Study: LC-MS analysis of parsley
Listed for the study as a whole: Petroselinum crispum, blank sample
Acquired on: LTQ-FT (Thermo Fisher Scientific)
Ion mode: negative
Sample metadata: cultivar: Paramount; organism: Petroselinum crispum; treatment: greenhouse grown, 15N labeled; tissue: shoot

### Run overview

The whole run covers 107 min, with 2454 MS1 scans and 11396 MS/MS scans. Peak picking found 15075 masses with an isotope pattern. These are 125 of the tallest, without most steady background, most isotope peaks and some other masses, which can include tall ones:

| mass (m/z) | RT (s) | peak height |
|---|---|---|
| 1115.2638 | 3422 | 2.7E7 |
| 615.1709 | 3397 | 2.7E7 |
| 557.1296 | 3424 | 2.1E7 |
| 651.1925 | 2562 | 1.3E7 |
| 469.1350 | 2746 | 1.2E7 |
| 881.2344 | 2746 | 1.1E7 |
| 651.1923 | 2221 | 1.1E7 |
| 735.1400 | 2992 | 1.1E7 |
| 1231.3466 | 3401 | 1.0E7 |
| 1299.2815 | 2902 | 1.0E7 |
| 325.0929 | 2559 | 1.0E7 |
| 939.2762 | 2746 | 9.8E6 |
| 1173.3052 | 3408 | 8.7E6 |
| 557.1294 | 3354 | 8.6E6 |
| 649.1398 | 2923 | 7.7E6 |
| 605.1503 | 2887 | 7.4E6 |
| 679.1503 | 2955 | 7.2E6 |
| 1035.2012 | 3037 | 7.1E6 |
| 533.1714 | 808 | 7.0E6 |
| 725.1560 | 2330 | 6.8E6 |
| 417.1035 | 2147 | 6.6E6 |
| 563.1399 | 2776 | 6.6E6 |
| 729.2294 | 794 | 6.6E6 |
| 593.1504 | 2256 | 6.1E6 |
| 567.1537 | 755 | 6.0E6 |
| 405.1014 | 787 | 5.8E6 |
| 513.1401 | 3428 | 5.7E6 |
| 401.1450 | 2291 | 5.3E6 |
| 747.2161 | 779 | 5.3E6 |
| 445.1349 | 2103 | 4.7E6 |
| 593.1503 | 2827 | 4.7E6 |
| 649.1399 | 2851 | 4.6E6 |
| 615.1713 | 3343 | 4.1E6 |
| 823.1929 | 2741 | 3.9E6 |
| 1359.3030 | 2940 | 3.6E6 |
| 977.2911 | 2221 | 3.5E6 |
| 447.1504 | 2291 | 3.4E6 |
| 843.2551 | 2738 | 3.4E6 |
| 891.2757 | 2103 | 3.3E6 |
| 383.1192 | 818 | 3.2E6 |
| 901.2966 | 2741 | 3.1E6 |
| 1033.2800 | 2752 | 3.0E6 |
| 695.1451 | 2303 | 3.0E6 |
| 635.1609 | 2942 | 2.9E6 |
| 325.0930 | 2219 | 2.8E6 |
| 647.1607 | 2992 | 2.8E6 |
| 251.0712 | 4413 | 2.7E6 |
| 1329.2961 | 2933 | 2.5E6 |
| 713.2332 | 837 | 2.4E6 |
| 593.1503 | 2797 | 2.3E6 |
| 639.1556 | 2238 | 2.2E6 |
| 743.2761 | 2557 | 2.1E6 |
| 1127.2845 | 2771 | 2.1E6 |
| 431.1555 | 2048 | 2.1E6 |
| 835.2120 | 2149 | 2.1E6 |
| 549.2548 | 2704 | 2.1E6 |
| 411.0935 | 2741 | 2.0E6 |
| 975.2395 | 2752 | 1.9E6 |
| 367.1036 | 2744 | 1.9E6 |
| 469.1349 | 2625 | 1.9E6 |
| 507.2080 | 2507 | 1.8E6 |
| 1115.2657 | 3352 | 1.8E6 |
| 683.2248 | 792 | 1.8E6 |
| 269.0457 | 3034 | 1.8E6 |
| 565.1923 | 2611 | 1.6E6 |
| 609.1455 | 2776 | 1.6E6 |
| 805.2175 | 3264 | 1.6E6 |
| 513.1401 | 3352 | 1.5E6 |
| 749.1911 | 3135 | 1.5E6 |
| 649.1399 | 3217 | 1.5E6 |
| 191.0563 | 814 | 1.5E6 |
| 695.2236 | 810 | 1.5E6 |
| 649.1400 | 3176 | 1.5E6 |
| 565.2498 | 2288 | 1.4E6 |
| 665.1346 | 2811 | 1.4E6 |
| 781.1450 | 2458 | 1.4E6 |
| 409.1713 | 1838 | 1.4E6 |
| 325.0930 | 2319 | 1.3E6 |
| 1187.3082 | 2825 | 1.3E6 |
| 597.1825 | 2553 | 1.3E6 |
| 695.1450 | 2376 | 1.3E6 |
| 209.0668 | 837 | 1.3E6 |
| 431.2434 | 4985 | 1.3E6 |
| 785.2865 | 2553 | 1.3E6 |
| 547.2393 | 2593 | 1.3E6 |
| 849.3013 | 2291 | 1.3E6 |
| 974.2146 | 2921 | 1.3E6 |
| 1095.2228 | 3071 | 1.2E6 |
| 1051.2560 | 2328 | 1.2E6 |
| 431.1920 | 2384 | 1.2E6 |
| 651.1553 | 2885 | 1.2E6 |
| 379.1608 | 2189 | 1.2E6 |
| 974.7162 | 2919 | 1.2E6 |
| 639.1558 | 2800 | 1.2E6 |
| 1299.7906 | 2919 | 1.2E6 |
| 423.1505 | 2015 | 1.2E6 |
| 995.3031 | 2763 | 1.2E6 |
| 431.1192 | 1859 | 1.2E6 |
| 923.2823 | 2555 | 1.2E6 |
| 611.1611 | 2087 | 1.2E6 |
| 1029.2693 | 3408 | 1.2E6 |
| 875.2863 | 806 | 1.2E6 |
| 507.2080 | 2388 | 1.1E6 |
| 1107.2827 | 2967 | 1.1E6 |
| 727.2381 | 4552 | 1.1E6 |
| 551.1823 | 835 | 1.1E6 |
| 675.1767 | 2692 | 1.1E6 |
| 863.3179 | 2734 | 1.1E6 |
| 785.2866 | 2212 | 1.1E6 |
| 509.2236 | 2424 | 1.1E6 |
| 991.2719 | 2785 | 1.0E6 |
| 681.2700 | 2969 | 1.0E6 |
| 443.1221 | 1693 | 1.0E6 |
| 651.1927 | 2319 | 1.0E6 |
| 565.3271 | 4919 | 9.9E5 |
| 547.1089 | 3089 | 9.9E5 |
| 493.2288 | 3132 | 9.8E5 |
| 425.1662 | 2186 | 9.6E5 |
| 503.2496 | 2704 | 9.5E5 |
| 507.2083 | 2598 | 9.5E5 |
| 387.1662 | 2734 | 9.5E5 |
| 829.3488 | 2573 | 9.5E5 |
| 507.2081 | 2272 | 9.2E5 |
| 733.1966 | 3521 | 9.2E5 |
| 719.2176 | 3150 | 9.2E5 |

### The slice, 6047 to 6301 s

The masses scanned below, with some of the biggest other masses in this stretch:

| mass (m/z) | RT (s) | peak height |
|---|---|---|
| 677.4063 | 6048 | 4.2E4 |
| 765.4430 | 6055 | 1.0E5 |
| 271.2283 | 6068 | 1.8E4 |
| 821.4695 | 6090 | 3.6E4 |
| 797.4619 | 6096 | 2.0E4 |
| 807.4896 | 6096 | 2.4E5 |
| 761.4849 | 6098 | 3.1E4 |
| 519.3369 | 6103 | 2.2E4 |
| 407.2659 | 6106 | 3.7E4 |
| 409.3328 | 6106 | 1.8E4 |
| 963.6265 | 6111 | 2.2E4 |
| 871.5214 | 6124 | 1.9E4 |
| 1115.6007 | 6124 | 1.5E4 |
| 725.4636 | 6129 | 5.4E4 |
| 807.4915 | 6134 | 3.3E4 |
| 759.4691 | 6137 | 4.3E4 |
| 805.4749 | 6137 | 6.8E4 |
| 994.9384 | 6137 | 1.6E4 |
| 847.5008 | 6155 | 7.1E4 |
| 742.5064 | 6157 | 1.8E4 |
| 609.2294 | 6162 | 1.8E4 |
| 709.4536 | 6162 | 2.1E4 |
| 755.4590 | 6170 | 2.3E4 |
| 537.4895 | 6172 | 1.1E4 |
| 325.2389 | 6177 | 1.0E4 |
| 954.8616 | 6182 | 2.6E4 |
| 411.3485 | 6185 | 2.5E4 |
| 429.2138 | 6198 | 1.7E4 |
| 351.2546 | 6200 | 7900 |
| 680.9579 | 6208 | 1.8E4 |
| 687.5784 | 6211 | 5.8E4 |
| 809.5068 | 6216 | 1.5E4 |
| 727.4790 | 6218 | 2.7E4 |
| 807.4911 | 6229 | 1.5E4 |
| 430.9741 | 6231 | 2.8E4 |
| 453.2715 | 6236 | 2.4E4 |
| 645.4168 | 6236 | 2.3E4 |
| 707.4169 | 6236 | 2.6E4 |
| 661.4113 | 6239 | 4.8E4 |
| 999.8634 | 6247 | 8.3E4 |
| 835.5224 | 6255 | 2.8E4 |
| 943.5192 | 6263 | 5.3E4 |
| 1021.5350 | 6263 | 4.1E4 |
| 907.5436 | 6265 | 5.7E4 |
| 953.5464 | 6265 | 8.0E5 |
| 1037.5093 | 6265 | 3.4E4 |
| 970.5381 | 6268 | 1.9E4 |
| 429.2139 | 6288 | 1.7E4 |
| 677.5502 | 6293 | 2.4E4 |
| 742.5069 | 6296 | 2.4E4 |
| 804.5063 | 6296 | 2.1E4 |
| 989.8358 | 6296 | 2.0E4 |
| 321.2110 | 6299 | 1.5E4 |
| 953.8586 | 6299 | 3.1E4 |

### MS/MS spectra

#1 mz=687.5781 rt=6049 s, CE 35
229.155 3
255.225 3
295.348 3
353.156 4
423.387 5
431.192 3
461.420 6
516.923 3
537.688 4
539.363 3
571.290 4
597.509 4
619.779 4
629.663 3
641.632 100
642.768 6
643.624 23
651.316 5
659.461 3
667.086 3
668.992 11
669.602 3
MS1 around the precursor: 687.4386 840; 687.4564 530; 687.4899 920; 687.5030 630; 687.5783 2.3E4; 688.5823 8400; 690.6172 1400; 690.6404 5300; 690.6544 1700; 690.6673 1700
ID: Ion formula probably C40H79O8-. Some main peaks are unassigned, so the spectrum may be mixed.

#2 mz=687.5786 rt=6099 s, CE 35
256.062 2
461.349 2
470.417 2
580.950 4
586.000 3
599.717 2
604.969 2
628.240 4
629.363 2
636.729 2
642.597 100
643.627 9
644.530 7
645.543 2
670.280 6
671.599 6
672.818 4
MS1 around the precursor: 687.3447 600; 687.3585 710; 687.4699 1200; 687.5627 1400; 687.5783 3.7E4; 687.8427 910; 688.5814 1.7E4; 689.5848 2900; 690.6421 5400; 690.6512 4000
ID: Likely inorganic or metal-containing ion. A better scan would help confirm this.

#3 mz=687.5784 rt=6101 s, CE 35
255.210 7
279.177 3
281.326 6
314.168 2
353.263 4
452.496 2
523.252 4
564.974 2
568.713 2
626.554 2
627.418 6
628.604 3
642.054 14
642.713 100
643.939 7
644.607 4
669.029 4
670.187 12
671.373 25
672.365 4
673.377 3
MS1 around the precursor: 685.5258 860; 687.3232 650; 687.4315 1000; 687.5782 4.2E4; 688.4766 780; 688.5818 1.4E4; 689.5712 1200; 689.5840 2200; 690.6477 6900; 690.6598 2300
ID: Likely inorganic or metal-containing ion. A better scan would help confirm this.

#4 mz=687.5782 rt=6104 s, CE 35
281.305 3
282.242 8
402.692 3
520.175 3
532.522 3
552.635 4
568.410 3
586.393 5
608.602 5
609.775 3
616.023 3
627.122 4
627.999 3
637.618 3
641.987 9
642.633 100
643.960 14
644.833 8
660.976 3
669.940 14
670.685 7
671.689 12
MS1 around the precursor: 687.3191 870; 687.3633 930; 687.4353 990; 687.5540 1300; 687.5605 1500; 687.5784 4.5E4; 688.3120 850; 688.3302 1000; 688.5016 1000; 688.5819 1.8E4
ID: Likely inorganic or metal-containing ion. A better scan would help confirm this.

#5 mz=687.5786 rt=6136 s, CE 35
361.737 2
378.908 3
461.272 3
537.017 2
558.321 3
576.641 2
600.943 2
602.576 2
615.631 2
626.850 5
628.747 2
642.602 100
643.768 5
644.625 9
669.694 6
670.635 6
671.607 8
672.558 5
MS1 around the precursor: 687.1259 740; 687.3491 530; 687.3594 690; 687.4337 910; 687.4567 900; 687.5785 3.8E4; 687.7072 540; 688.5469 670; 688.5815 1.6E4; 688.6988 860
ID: Likely inorganic or metal-containing ion.

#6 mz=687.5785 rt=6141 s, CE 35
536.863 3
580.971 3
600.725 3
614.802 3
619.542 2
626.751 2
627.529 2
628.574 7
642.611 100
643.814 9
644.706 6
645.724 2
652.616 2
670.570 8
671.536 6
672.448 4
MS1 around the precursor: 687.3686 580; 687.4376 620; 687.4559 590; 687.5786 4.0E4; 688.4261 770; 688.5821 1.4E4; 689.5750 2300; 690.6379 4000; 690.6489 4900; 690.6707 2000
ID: Likely inorganic or metal-containing ion.

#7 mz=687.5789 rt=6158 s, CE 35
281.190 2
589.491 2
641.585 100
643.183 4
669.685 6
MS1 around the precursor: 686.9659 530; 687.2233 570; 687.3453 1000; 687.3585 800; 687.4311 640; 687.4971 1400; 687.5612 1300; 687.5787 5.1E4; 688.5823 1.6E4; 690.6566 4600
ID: Likely inorganic or metal-containing ion.

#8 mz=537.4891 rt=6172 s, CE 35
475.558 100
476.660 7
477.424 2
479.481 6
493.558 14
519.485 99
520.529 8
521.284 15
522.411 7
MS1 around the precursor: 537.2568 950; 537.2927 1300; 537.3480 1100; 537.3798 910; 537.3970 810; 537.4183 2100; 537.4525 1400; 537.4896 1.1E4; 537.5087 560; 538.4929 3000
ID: Ion formula probably C34H65O4-. Some main peaks are unassigned, so the spectrum may be mixed.

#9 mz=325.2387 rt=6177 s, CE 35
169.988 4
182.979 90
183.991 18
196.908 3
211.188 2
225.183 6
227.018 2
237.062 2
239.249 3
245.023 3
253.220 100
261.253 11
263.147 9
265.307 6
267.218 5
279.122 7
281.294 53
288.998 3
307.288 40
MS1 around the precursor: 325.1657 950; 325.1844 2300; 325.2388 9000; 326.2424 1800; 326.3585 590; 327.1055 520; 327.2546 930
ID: Ion formula probably C19H33O4-. Some main peaks are unassigned, so the spectrum may be mixed.

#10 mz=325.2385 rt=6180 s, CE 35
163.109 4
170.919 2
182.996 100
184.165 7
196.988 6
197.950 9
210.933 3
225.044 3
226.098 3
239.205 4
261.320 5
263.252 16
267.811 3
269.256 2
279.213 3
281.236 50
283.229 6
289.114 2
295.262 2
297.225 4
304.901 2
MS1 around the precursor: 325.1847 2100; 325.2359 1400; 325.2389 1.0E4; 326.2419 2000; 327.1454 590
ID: Ion formula probably C19H33O4-. Some main peaks are unassigned, so the spectrum may be mixed.

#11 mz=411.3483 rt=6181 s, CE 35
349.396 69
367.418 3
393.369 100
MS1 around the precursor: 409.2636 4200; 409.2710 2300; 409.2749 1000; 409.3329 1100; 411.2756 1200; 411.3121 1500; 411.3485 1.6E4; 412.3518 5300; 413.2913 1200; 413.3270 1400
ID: Ion formula probably C25H47O4-. A better scan would help confirm this. Some main peaks are unassigned, so the spectrum may be mixed.

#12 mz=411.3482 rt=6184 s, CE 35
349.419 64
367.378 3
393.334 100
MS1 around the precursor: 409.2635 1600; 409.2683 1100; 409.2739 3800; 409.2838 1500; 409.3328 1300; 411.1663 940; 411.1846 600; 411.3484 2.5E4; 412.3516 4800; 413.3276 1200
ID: Ion formula probably C25H47O4-.

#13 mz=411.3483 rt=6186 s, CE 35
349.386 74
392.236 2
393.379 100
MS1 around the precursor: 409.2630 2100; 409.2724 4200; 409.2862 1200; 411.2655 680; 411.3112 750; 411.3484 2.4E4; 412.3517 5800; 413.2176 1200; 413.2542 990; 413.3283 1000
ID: Ion formula probably C25H47O4-. A better scan would help confirm this. Some main peaks are unassigned, so the spectrum may be mixed.

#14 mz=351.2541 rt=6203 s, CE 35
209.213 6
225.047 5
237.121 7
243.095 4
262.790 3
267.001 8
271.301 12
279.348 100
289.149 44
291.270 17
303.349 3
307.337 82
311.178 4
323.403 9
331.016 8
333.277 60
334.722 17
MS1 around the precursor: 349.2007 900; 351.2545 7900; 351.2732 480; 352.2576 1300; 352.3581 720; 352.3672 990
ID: Ion formula probably C21H35O4-. A better scan would help confirm this. Some main peaks are unassigned, so the spectrum may be mixed.

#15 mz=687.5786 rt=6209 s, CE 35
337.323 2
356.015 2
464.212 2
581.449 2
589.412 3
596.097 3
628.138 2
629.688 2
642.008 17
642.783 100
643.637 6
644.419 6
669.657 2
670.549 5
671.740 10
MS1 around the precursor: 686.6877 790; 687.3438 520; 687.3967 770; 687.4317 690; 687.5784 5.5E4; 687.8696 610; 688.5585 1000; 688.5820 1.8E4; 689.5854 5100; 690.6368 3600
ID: Likely inorganic or metal-containing ion. A better scan would help confirm this.

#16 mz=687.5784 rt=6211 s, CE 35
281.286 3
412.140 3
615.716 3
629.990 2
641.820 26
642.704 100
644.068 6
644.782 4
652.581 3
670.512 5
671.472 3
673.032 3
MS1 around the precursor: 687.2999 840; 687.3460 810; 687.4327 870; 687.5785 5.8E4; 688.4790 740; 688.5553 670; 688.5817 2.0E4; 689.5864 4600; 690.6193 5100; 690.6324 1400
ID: Likely inorganic or metal-containing ion. A better scan would help confirm this.

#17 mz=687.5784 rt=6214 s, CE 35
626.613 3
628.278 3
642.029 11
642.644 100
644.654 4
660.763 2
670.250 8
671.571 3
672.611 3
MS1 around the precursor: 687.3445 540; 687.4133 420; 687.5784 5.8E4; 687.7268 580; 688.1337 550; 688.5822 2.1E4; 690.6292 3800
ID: Likely inorganic or metal-containing ion. A better scan would help confirm this.

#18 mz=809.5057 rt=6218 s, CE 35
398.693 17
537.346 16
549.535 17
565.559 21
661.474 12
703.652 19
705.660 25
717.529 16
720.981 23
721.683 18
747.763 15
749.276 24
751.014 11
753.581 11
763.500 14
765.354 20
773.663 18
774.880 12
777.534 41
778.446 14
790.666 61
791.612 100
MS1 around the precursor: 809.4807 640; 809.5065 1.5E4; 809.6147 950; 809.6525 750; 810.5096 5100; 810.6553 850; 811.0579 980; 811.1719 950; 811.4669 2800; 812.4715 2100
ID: Ion formula probably C44H73O13-. Some main peaks are unassigned, so the spectrum may be mixed.

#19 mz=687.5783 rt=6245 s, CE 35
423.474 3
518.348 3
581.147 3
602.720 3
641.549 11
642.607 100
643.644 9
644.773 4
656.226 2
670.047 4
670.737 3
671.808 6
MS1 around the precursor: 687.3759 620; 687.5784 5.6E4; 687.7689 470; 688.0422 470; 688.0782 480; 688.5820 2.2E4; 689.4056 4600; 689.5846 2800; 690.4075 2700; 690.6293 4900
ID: Likely inorganic or metal-containing ion.

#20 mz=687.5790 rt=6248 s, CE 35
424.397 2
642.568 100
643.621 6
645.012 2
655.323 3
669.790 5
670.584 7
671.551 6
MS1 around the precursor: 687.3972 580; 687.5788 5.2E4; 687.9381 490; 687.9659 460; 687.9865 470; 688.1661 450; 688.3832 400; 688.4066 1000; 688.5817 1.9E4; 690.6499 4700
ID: Likely inorganic or metal-containing ion. A better scan would help confirm this.

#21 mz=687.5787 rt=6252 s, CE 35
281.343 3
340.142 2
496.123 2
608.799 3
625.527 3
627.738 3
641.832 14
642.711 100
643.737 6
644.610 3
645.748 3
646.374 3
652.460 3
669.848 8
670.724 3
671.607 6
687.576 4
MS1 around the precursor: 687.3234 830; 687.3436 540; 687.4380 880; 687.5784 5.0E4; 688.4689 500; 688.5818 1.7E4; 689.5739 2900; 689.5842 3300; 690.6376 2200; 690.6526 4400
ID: Likely inorganic or metal-containing ion.

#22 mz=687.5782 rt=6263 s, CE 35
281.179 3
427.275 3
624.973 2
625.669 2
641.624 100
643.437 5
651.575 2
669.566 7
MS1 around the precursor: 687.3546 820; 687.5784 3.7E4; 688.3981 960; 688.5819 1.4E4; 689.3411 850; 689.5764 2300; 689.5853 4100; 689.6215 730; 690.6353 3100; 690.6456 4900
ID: Likely inorganic or metal-containing ion. A better scan would help confirm this.

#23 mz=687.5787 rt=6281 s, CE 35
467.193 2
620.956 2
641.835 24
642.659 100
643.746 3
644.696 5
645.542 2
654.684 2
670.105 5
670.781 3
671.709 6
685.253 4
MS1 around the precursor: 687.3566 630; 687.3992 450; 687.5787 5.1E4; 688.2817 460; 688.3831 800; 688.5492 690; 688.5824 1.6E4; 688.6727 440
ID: Likely inorganic or metal-containing ion.

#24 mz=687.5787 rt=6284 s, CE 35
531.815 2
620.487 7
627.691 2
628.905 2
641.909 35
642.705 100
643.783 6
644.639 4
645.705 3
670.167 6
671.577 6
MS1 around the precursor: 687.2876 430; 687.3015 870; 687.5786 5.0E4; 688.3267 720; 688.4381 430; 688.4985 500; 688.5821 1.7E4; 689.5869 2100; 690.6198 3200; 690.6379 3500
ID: Likely inorganic or metal-containing ion.

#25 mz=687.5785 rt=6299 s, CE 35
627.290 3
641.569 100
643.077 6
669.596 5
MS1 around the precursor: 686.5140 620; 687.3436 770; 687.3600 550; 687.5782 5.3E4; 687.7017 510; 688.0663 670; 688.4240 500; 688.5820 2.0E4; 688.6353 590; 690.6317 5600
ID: Likely inorganic or metal-containing ion. A better scan would help confirm this.

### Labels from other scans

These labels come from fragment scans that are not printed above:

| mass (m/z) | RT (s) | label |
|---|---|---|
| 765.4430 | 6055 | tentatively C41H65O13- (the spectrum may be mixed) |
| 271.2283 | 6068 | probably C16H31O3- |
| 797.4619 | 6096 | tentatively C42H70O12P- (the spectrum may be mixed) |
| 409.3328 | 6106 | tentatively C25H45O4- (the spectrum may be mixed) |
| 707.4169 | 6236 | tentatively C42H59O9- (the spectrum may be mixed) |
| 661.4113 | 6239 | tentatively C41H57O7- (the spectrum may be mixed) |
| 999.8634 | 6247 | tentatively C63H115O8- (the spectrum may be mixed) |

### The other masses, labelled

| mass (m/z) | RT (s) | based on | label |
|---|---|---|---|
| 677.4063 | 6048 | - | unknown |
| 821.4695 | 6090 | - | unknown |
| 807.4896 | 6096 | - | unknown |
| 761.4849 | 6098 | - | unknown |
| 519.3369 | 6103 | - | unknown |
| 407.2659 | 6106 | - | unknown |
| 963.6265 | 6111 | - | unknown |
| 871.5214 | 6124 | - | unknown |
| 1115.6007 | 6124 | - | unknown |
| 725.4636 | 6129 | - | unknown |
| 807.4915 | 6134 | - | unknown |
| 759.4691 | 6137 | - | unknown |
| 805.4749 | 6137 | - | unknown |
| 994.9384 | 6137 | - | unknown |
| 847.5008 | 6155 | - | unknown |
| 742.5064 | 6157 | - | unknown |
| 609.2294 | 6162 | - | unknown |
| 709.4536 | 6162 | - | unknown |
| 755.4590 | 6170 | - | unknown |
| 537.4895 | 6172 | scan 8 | tentatively C34H65O4- (the spectrum may be mixed) |
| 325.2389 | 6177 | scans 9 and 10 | tentatively C19H33O4- (the spectrum may be mixed) |
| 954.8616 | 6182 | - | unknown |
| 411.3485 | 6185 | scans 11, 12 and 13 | tentatively C25H47O4- (the spectrum may be mixed) |
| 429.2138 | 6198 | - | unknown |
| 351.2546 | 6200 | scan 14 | tentatively C21H35O4- (the spectrum may be mixed) |
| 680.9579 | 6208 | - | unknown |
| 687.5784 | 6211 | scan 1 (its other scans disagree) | tentatively C40H79O8- (the spectrum may be mixed) |
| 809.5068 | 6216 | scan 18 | tentatively C44H73O13- (the spectrum may be mixed) |
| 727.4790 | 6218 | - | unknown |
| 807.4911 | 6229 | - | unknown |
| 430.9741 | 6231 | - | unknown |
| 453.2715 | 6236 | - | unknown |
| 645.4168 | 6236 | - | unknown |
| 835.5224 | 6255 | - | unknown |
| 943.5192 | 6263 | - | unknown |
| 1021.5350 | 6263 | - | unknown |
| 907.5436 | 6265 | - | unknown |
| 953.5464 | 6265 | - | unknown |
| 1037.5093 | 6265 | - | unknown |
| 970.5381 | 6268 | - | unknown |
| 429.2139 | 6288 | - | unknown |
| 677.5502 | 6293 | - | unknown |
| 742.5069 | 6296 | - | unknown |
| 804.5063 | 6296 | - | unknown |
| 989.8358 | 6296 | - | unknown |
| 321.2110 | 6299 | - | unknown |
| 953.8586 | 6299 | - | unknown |